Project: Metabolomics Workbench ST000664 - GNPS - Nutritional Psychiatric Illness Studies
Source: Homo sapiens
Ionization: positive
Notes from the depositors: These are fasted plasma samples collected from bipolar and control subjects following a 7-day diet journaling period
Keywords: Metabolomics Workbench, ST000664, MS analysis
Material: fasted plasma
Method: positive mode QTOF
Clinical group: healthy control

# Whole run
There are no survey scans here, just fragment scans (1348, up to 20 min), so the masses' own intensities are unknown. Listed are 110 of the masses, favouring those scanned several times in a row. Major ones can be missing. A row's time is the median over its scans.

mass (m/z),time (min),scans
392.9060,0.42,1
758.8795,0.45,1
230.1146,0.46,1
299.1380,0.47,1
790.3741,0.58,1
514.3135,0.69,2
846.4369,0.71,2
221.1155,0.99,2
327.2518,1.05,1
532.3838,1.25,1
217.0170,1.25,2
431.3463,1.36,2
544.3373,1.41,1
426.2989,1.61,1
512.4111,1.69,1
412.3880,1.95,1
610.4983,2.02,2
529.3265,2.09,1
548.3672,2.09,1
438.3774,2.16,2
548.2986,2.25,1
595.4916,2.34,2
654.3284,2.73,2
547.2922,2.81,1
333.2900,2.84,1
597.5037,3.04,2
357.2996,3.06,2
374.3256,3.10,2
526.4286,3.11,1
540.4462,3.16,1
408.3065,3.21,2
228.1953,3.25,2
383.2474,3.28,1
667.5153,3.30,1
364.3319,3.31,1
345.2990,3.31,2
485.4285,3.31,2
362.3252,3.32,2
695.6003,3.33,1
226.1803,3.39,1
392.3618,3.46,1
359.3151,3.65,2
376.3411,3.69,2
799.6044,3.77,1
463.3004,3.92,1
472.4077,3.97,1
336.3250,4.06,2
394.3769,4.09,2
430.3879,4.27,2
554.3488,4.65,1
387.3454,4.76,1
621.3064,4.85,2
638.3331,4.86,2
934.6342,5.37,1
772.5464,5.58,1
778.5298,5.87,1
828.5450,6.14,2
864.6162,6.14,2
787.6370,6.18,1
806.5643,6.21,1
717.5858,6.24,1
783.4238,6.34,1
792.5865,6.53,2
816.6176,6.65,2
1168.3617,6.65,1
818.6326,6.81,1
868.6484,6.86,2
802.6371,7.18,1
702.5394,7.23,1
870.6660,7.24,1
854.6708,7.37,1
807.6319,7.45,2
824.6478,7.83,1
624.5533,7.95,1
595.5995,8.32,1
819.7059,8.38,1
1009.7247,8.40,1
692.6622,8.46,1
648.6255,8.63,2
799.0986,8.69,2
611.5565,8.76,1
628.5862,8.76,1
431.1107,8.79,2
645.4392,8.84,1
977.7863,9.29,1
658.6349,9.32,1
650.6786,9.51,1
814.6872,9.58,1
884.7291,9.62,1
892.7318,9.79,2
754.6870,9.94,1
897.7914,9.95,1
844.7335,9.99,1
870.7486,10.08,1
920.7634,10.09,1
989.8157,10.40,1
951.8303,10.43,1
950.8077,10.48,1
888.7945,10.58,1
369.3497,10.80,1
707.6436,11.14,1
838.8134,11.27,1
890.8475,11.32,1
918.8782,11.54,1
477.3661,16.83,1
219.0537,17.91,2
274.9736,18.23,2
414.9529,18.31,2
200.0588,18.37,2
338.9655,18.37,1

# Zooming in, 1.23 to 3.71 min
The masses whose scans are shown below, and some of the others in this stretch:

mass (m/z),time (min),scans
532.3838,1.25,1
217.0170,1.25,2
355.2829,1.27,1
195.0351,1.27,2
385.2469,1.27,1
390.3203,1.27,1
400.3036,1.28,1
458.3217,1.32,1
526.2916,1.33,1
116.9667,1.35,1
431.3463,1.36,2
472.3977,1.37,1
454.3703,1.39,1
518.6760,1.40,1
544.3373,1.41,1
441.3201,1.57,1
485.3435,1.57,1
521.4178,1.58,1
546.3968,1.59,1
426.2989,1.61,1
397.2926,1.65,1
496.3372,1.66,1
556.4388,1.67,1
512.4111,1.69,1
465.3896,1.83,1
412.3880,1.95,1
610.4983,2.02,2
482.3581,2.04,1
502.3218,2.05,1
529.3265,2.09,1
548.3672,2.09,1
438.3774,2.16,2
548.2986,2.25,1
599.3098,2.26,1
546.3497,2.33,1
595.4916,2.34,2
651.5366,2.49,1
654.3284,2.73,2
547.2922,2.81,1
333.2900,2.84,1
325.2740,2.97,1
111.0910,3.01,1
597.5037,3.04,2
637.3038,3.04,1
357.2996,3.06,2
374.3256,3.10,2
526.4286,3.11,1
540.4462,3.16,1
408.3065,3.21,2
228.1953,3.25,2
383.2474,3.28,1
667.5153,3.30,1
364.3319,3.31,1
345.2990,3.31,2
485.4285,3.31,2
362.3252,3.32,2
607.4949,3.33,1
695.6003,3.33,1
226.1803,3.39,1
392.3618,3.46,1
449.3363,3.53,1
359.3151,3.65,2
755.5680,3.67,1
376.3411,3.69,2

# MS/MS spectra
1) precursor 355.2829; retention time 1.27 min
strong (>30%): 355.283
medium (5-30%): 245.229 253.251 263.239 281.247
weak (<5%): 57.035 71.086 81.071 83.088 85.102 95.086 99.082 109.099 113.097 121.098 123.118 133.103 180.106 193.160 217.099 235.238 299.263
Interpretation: Fragments: 281.247 C18H33O2+, 263.239 C18H31O+, 253.251 C17H33O+, 99.082 C6H11O+. Likely formula C21H38O4 ([M+H]+, ion C21H39O4+). Confidence 0.91.
Structure candidates for C21H38O4 [M+H]+, most likely first: oxiran-2-ylmethyl 8-(3-octyloxiran-2-yl)octanoate, CCCCCCCCC1OC1CCCCCCCC(=O)OCC1CO1: 20% | oxiran-2-ylmethyl 3-pentadecyloxirane-2-carboxylate, CCCCCCCCCCCCCCCC1OC1C(=O)OCC1CO1: 13% | other: 67%

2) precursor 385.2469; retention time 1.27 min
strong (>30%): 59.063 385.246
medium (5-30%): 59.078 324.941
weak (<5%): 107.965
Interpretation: Ion formula probably C23H33N2O3+.

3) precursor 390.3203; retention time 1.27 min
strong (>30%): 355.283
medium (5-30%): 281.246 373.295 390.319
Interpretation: Mass differences fit NH3 to 373.295. Peaks explained: 373.295 C21H41O5+, 355.283 C21H39O4+, 281.246 C18H33O2+. Likely formula C21H40O5 ([M+NH4]+, ion C21H44NO5+). Confidence 0.99. Class: Glycerolipids.

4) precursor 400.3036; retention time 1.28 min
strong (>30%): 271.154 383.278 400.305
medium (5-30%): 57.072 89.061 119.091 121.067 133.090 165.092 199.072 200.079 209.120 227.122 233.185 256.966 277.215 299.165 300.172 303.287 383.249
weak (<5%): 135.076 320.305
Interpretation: Mass differences fit NH3 to 383.278. Ion formula probably C22H42NO5+. A better scan would help confirm this. Confidence 0.83.

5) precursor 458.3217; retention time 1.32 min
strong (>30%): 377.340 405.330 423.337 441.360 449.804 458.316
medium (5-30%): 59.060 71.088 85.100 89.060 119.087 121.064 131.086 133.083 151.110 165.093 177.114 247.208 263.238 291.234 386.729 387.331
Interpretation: By mass alone: 131.086 C10H11+, 89.060 C4H9O2+, 85.100 C6H13+, 59.060 C2H7N2+.

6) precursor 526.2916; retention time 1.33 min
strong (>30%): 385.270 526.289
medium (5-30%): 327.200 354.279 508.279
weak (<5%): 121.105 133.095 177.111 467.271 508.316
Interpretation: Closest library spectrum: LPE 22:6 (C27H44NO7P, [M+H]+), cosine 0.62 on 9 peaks; too weak to name it.

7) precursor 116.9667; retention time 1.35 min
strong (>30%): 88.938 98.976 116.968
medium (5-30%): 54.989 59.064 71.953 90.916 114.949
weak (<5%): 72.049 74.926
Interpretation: Likely inorganic or metal-containing ion. Confidence 0.80.

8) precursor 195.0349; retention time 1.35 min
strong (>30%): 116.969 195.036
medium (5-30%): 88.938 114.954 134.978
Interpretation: Likely inorganic or metal-containing ion. Confidence 0.80.

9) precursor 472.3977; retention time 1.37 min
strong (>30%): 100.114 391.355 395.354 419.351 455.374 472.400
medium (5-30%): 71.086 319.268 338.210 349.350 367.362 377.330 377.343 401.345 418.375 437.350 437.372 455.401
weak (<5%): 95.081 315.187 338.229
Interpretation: Mass differences fit NH3 to 455.374. By mass alone: 71.086 C5H11+.

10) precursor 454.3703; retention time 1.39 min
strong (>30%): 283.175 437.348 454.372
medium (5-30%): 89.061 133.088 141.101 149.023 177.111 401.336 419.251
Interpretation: Mass differences fit NH3 to 437.348. Peaks explained: 437.348 C23H49O7+, 283.175 C12H27O7+, 177.111 C8H17O4+. [M+NH4]+ of C23H48O7; a weak lead is CCCCCCCCCCCOCCOCCOCCOCCOCCOCCO or something close to it. Confidence 0.50. Class: Organooxygen compounds.
Structure candidates for C23H48O7 [M+NH4]+, most likely first: CCCCCCCCCCCOCCOCCOCCOCCOCCOCCO: 39% | CCCCCCCCCC(C)OCCOCCOCCOCCOCCOCCO (in silico): 3% | other: 58%

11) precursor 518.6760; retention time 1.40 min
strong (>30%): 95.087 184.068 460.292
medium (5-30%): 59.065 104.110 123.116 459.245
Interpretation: By mass alone: 123.116 C9H15+, 95.087 C7H11+.

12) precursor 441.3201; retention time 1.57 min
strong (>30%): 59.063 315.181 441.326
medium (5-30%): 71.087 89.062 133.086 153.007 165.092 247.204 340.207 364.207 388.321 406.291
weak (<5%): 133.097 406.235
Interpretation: By mass alone: 165.092 C10H13O2+, 133.097 C5H13N2O2+.

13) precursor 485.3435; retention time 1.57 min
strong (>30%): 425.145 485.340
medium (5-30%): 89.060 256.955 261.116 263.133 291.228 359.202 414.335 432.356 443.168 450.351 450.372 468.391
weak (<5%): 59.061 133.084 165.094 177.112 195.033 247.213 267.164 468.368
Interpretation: By mass alone: 89.060 C4H9O2+, 59.061 C2H7N2+.

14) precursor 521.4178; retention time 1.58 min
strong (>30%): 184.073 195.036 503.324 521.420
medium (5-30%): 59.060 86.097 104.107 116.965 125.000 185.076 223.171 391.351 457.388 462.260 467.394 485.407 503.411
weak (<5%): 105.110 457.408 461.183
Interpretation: Mass differences fit H2O to 503.411. By mass alone: 104.107 C5H14NO+, 86.097 C5H12N+, 59.060 C2H7N2+.

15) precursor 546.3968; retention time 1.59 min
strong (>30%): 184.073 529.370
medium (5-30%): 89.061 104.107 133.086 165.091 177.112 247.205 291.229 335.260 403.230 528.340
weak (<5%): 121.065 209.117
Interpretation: By mass alone: 104.107 C5H14NO+, 89.061 C4H9O2+.

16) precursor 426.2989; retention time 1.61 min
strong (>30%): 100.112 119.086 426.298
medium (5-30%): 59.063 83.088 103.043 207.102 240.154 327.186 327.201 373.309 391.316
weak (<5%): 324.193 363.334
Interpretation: By mass alone: 119.086 C9H11+, 100.112 C6H14N+. Candidate ion formulas, none certain: C24H44NO3S+ 0.27.

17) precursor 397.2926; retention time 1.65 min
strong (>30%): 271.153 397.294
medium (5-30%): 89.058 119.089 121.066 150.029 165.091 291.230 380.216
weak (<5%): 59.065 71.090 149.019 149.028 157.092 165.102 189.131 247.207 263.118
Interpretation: Likely formula C23H40O5 ([M+H]+, ion C23H41O5+). A better scan would help confirm this. Confidence 0.91.
Structure candidates for C23H40O5 [M+H]+, most likely first: CCCCCCC(C)(C)c1ccc(OCCOCCOCCOCCO)cc1: 28% | nonoxynol 4, CCCCCCCCCc1ccc(OCCOCCOCCOCCO)cc1: 18% | CC(C)CCCCCCc1ccc(OCCOCCOCCOCCO)cc1: 3% | other: 51%

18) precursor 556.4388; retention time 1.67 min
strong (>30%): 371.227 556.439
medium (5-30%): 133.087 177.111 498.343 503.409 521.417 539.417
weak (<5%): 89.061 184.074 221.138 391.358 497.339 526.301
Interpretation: Mass differences fit NH3 to 539.417. [M+NH4]+ of C28H58O9; a weak lead is Octaethylene glycol monododecyl ether, CCCCCCCCCCCCOCCOCCOCCOCCOCCOCCOCCOCCO or something close to it. Confidence 0.60. Class: Organooxygen compounds.

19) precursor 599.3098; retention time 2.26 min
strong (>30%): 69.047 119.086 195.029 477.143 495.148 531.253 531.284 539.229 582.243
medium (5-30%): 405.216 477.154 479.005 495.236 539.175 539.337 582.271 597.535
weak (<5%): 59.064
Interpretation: Mass differences fit C5H8 to 531.253. By mass alone: 119.086 C9H11+.

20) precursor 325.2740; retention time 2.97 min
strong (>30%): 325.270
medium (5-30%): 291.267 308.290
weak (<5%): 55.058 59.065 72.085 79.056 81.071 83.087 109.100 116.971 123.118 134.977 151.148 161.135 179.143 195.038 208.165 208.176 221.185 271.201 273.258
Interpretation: By mass alone: 151.148 C11H19+, 123.118 C9H15+, 83.087 C6H11+.

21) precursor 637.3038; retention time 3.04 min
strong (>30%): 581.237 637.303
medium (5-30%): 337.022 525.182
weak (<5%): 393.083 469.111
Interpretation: Ion formula probably C33H51O8P2+. This ion alone may not settle the call.

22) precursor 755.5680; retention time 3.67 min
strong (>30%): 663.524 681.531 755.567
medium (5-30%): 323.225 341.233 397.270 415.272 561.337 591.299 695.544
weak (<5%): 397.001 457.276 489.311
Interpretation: Candidate ion formulas, none certain: C42H80N2O7P+ 0.08.

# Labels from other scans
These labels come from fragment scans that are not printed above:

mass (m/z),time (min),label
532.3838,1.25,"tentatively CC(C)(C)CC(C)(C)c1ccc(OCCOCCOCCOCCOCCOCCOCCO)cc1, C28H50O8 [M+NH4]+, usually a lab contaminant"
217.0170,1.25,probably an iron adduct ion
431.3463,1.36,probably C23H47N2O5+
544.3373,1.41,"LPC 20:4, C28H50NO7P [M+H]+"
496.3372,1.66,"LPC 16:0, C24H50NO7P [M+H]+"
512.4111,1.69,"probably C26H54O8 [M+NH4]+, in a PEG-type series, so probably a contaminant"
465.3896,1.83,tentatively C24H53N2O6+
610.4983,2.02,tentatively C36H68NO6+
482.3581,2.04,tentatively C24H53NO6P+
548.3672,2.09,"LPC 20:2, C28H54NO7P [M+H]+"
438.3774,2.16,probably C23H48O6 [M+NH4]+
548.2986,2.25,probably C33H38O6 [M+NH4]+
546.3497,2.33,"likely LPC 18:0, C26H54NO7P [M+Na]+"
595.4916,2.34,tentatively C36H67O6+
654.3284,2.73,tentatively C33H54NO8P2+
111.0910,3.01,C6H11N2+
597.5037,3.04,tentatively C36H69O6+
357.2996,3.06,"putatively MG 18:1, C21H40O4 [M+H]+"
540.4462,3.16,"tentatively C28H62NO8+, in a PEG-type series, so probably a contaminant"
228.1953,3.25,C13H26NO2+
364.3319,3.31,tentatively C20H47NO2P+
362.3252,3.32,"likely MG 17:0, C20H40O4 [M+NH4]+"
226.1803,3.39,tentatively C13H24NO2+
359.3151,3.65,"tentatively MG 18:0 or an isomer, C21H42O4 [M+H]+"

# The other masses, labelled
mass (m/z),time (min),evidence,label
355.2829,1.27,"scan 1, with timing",probably [M+H-H2O]+ of the molecule that gives 390.3203 (C21H40O5)
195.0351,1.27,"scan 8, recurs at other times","probably an inorganic or metal-containing ion (perhaps background, or a peak's tail)"
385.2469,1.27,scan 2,tentatively C23H33N2O3+
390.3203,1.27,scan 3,probably C21H40O5 [M+NH4]+
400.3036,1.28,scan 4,tentatively C22H42NO5+
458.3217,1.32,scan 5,no label
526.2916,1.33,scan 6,no label
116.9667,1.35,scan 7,probably an inorganic or metal-containing ion
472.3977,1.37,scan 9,no label
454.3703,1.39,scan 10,"tentatively CCCCCCCCCCCOCCOCCOCCOCCOCCOCCO or an isomer, C23H48O7 [M+NH4]+, usually a lab contaminant"
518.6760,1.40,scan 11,no label
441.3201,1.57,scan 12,no label
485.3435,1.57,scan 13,no label
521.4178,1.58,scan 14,no label
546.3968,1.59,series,"probably a PEG-type polymer or detergent, one of a series 44.026 Da apart in neutral mass"
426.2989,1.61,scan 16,no label
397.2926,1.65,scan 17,probably C23H40O5 [M+H]+
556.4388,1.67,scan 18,"tentatively Octaethylene glycol monododecyl ether or an isomer, C28H58O9 [M+NH4]+, usually a lab contaminant"
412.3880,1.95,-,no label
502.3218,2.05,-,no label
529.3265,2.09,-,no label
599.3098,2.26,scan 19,no label
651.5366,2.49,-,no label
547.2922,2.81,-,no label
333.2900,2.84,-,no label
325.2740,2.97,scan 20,no label
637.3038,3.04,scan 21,tentatively C33H51O8P2+
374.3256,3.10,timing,probably [M+NH4]+ of the molecule that gives 357.2996 (putatively MG 18:1)
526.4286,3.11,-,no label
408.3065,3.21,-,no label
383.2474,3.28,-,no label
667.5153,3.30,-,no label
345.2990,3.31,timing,probably [M+H]+ of the molecule that gives 362.3252 (likely MG 17:0)
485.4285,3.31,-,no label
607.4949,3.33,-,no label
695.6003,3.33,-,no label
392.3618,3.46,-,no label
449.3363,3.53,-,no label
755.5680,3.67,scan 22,no label
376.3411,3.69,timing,probably [M+NH4]+ of the molecule that gives 359.3151 (tentatively MG 18:0 or an isomer)

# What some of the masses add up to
- At 1.27 min, 2 masses probably come from one molecule, C21H40O5: 390.3203 [M+NH4]+ and 355.2829 [M+H-H2O]+.
- At 3.06 min, 2 masses probably come from one molecule, putatively MG 18:1 (C21H40O4): 357.2996 [M+H]+ and 374.3256 [M+NH4]+.
- At 3.32 min, 2 masses probably come from one molecule, likely MG 17:0 (C20H40O4): 362.3252 [M+NH4]+ and 345.2990 [M+H]+.
- At 3.65 min, 2 masses probably come from one molecule, tentatively MG 18:0 or an isomer (C21H42O4): 359.3151 [M+H]+ and 376.3411 [M+NH4]+.